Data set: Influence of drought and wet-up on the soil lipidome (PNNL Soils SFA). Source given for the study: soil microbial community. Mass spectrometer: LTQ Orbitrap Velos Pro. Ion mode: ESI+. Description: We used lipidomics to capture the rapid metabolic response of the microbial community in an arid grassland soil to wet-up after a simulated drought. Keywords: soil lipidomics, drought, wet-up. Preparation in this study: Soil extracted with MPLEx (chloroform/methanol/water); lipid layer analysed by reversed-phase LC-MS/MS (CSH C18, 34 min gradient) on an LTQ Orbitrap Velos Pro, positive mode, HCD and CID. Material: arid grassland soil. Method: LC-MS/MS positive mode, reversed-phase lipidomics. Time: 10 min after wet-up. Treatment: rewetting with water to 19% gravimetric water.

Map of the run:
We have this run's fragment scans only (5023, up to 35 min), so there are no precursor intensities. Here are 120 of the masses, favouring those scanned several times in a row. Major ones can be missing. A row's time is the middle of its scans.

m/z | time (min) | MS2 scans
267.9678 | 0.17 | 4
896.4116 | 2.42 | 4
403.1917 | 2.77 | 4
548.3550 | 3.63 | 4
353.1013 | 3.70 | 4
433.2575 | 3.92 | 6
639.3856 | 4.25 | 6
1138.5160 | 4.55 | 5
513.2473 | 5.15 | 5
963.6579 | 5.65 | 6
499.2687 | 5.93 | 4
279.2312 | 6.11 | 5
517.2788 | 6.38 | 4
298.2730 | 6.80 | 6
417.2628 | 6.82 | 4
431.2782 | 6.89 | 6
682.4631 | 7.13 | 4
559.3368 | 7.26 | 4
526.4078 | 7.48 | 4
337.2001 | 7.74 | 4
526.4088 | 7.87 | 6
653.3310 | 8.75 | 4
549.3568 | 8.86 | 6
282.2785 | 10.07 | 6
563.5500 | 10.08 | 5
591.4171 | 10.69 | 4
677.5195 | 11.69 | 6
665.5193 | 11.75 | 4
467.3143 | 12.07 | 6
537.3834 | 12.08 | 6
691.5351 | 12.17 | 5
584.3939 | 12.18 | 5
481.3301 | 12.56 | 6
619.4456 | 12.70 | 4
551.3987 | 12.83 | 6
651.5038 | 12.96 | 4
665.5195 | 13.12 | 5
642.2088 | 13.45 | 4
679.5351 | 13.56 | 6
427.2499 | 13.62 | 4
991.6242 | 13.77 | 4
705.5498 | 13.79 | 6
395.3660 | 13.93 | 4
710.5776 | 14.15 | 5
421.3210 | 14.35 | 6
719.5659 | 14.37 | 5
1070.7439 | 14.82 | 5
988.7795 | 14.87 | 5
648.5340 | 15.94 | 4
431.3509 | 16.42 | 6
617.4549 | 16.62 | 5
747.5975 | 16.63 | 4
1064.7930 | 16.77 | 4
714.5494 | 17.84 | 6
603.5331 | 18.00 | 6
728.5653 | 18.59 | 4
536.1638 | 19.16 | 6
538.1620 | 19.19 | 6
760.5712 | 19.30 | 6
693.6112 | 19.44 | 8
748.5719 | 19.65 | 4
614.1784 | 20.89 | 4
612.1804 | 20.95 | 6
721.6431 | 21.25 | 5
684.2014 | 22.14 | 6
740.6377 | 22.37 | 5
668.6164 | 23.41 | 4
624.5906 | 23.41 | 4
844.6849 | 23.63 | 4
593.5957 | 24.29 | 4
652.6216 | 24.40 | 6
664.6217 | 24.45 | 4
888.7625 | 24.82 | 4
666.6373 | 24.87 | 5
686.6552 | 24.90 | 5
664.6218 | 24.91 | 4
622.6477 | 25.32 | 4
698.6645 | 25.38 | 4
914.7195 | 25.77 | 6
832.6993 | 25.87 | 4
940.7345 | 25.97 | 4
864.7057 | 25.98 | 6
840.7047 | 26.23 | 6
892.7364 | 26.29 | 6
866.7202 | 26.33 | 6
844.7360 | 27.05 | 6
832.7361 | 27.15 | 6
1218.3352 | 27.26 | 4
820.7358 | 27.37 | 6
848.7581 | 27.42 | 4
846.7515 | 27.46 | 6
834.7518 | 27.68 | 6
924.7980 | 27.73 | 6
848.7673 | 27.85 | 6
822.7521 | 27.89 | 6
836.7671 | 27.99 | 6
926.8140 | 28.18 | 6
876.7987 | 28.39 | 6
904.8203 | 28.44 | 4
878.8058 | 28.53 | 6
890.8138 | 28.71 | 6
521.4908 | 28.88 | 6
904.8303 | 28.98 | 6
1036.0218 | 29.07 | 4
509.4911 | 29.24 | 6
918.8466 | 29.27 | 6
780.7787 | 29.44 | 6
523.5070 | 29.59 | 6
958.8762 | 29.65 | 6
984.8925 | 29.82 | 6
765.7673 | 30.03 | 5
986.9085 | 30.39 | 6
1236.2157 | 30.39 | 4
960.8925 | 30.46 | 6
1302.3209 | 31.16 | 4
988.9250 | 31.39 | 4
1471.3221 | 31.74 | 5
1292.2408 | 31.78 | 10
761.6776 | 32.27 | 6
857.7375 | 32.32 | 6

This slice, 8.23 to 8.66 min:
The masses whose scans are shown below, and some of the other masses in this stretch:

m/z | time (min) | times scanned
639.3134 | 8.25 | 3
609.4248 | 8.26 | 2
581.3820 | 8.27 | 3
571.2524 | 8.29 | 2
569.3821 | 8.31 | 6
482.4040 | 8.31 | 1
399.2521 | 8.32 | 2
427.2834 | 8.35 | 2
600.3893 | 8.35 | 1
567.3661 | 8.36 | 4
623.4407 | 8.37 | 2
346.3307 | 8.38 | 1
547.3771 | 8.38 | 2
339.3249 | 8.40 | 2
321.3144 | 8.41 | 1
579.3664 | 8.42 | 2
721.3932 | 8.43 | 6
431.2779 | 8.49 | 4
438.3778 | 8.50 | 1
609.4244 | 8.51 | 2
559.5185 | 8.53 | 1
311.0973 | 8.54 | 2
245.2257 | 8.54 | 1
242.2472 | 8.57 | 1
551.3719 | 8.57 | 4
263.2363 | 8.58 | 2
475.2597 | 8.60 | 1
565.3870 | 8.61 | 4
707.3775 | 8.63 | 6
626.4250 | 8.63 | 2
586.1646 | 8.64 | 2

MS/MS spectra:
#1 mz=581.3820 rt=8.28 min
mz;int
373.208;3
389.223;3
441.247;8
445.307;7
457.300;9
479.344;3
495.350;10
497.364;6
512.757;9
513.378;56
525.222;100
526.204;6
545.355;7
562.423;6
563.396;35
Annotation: Best ion formula, uncertain: C36H53O6+. A better scan would help confirm this. Much of the strong signal is not assigned to this ion.

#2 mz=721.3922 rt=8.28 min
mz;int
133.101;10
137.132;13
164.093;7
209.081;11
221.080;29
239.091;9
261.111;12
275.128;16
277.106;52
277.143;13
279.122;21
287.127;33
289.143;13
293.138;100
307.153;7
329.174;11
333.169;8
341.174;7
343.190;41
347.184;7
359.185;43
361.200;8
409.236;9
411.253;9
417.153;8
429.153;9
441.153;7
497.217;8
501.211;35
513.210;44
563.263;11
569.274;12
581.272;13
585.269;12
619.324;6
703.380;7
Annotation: Formula candidates: C42H57O10+, score 0.83. The first would be C42H56O10 as [M+H]+. Assuming C42H57O10+: assigned ions: 703.380 C42H55O9+, 619.324 C37H47O8+, 585.269 C32H41O10+, 581.272 C33H41O9+, 569.274 C32H41O9+, 563.263 C33H39O8+, 513.210 C28H33O9+, 501.211 C27H33O9+, 497.217 C28H33O8+, 441.153 C24H25O8+, 429.153 C23H25O8+, 417.153 C22H25O8+, 411.253 C26H35O4+, 409.236 C26H33O4+, 361.200 C21H29O5+, 359.185 C21H27O5+, 347.184 C20H27O5+, 343.190 C21H27O4+, 341.174 C21H25O4+, 333.169 C19H25O5+, 329.174 C20H25O4+, 307.153 C17H23O5+, 293.138 C16H21O5+, 289.143 C17H21O4+, 287.127 C17H19O4+, 279.122 C15H19O5+, 277.143 C16H21O4+, 277.106 C15H17O5+, 275.128 C16H19O4+, 261.111 C15H17O4+, 239.091 C12H15O5+, 221.080 C12H13O4+, 209.081 C11H13O4+, 137.132 C10H17+, 133.101 C10H13+.

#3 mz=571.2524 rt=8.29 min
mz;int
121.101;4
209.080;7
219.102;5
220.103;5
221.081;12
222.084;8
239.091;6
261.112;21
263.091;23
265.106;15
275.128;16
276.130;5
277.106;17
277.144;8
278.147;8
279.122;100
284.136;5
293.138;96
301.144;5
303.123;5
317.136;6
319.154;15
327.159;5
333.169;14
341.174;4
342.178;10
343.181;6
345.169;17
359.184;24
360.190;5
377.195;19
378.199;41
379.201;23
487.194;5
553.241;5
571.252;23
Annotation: C31H39O10+; most likely C31H38O10 as [M+H]+. No structure assigned.
Ranked candidates for C31H38O10 [M+H]+:
COc1c(C=O)c(OC)c2c(c1C=O)OC(c1c(OC)c(C=O)c(OC)c(C=O)c1OC)C(C(C)C)C2CC(C)C 14%
other 86%
Peak assignments:
121.101 C9H13+
209.080 C11H13O4+
219.102 C13H15O3+
221.081 C12H13O4+
239.091 C12H15O5+
261.112 C15H17O4+
263.091 C14H15O5+
265.106 C14H17O5+
275.128 C16H19O4+
277.106 C15H17O5+
279.122 C15H19O5+
293.138 C16H21O5+
303.123 C17H19O5+
317.136 C18H21O5+
319.154 C18H23O5+
327.159 C20H23O4+
333.169 C19H25O5+
341.174 C21H25O4+
345.169 C20H25O5+
359.184 C21H27O5+
377.195 C21H29O6+
378.199 C28H26O+•
487.194 C26H31O9+
553.241 C31H37O9+
571.252 precursor

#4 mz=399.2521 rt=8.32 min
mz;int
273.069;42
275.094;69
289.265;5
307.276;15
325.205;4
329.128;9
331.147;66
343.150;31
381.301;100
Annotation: Ion formula C25H35O4+; adduct and structure open. A better scan would help confirm this. Much of the strong signal is not assigned to this ion.

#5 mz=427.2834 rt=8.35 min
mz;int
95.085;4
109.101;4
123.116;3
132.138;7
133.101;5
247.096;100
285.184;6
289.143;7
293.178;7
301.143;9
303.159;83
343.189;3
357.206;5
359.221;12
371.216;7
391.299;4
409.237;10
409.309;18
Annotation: Best ion formula, uncertain: C27H39O4+.
Peak assignments:
133.101 C10H13+
247.096 C14H15O4+
285.184 C19H25O2+
289.143 C17H21O4+
301.143 C18H21O4+
303.159 C18H23O4+
357.206 C22H29O4+
359.221 C22H31O4+

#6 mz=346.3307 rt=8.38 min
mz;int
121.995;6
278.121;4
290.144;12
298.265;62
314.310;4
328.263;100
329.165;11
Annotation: Best ion formula, uncertain: C20H44NO3+. Much of the strong signal is not assigned to this ion.

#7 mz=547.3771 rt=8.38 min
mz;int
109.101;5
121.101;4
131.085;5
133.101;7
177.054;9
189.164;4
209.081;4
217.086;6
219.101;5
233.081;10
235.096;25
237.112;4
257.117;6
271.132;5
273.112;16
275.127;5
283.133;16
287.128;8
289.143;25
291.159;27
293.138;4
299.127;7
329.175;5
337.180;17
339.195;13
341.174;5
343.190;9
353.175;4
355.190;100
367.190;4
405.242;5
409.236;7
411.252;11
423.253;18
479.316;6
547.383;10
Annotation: Best ion formula, uncertain: C36H51O4+. Another ion of the same compound would help confirm this.
Peak assignments:
109.101 C8H13+
121.101 C9H13+
131.085 C10H11+
133.101 C10H13+
177.054 C10H9O3+
209.081 C11H13O4+
217.086 C13H13O3+
219.101 C13H15O3+
233.081 C13H13O4+
235.096 C13H15O4+
237.112 C13H17O4+
257.117 C16H17O3+
271.132 C17H19O3+
273.112 C16H17O4+
275.127 C16H19O4+
283.133 C18H19O3+
287.128 C17H19O4+
289.143 C17H21O4+
291.159 C17H23O4+
299.127 C18H19O4+
329.175 C20H25O4+
337.180 C22H25O3+
339.195 C22H27O3+
341.174 C21H25O4+
343.190 C21H27O4+
353.175 C22H25O4+
355.190 C22H27O4+
405.242 C27H33O3+
409.236 C26H33O4+
411.252 C26H35O4+
423.253 C27H35O4+
479.316 C31H43O4+

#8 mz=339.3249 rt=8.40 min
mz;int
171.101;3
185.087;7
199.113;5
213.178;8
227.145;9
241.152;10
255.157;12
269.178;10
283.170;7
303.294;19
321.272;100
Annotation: Best ion formula, uncertain: C22H43O2+. Much of the strong signal is not assigned to this ion.

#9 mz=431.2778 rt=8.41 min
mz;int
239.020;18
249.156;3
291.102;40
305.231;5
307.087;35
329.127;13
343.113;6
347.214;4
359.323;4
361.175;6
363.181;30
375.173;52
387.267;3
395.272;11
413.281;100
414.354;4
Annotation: Ion formula C26H39O5+; adduct and structure open. A better scan would help confirm this. Much of the strong signal is not assigned to this ion.

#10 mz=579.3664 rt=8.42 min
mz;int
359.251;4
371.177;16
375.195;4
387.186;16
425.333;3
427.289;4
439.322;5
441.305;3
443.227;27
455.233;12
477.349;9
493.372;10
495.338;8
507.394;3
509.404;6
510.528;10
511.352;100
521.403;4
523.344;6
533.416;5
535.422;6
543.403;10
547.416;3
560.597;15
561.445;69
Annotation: Best ion formula, uncertain: C36H51O6+. A better scan would help confirm this. Much of the strong signal is not assigned to this ion.

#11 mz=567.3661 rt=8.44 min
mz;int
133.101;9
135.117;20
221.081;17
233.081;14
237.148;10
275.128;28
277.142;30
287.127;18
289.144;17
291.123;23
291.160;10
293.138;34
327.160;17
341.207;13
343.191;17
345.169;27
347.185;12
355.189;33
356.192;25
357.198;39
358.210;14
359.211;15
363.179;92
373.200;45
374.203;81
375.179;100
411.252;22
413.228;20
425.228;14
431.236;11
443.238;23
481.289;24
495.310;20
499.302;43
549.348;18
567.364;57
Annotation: C35H51O6+; most likely C35H50O6 as [M+H]+. No structure assigned.
Peak assignments:
133.101 C10H13+
135.117 C10H15+
221.081 C12H13O4+
233.081 C13H13O4+
237.148 C14H21O3+
275.128 C16H19O4+
277.142 C16H21O4+
287.127 C17H19O4+
289.144 C17H21O4+
291.123 C16H19O5+
291.160 C17H23O4+
293.138 C16H21O5+
327.160 C20H23O4+
345.169 C20H25O5+
347.185 C20H27O5+
355.189 C22H27O4+
363.179 C20H27O6+
373.200 C22H29O5+
375.179 C21H27O6+
411.252 C26H35O4+
495.310 C31H43O5+
499.302 C30H43O6+
567.364 precursor

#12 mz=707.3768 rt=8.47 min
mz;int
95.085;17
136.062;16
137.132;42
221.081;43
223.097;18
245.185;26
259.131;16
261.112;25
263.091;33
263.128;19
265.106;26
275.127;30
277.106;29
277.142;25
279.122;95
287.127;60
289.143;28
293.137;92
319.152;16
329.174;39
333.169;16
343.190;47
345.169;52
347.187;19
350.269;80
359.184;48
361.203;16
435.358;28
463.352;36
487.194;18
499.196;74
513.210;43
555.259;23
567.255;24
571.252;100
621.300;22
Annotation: Low-mass fragments fit 137.132 C10H17+, 136.062 C5H6N5+, 95.085 C7H11+. Possible markers: 136.062 (protonated adenine).

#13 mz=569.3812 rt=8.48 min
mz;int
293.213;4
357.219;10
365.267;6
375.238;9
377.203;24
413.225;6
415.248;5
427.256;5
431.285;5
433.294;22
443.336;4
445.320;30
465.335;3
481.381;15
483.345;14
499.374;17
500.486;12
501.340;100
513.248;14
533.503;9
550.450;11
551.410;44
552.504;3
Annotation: Ion formula C35H53O6+; adduct and structure open. A better scan would help confirm this. Much of the strong signal is not assigned to this ion.

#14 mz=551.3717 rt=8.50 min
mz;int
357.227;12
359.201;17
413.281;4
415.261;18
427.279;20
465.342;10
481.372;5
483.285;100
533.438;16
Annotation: Best ion formula, uncertain: C35H51O5+. A better scan would help confirm this. Much of the strong signal is not assigned to this ion.

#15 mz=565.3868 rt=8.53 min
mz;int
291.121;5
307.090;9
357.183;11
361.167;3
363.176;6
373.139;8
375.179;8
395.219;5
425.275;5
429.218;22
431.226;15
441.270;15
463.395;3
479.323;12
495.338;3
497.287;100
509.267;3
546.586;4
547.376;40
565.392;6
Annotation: Best ion formula, uncertain: C36H53O5+. A better scan would help confirm this. Much of the strong signal is not assigned to this ion.

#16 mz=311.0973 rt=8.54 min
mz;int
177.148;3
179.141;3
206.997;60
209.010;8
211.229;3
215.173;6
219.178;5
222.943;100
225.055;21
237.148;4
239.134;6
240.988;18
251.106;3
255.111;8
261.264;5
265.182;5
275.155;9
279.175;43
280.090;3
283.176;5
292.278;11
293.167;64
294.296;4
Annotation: Reads as siloxane background ion. A better scan would help confirm this.

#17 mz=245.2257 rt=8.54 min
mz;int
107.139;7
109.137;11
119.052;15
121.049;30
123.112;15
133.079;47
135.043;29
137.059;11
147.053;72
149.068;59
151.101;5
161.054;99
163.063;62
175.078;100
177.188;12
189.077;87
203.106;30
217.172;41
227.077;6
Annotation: Ion formula C18H29+; adduct and structure open. A better scan would help confirm this. Much of the strong signal is not assigned to this ion.

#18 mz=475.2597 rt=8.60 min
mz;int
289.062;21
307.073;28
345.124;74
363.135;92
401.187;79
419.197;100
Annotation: Losses from the precursor: C4H8 to 419.197. Formula candidates: C27H40O5P+, score 0.52. The first would be C27H39O5P as [M+H]+. Assuming C27H40O5P+: assigned product ions: 419.197 C23H32O5P+, 401.187 C23H30O4P+, 363.135 C19H24O5P+, 345.124 C19H22O4P+, 307.073 C15H16O5P+, 289.062 C15H14O4P+.

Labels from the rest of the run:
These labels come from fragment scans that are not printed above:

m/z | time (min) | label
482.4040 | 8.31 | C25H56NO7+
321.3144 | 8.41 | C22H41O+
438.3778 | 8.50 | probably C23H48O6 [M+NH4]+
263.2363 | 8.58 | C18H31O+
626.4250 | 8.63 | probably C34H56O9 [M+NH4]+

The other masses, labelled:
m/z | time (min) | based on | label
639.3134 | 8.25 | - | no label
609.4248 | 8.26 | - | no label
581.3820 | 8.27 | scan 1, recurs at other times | tentatively C36H53O6+ (the spectrum may be mixed) (perhaps background, or a peak's tail)
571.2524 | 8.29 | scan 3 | probably C31H38O10 [M+H]+
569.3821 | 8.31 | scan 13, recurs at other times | probably C35H53O6+ (the spectrum may be mixed) (perhaps background, or a peak's tail)
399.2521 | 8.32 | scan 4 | probably C25H35O4+ (the spectrum may be mixed)
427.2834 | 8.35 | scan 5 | tentatively C27H39O4+
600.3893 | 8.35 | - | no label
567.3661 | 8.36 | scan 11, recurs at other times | probably C35H50O6 [M+H]+ (perhaps background, or a peak's tail)
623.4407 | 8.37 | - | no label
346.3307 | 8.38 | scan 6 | tentatively C20H44NO3+ (the spectrum may be mixed)
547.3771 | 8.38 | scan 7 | tentatively C36H51O4+
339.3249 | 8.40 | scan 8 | tentatively C22H43O2+ (the spectrum may be mixed)
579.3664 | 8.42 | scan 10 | tentatively C36H51O6+ (the spectrum may be mixed)
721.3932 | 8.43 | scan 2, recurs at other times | no label (perhaps background, or a peak's tail)
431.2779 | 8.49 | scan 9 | probably C26H39O5+ (the spectrum may be mixed)
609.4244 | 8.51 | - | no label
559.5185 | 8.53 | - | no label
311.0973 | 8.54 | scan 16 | probably a siloxane background ion
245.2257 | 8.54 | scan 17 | probably C18H29+ (the spectrum may be mixed)
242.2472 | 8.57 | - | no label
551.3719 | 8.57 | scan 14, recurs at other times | tentatively C35H51O5+ (the spectrum may be mixed) (perhaps background, or a peak's tail)
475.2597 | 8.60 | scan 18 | no label
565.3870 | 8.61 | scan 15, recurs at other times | tentatively C36H53O5+ (the spectrum may be mixed) (perhaps background, or a peak's tail)
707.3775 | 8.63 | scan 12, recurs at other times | no label (perhaps background, or a peak's tail)
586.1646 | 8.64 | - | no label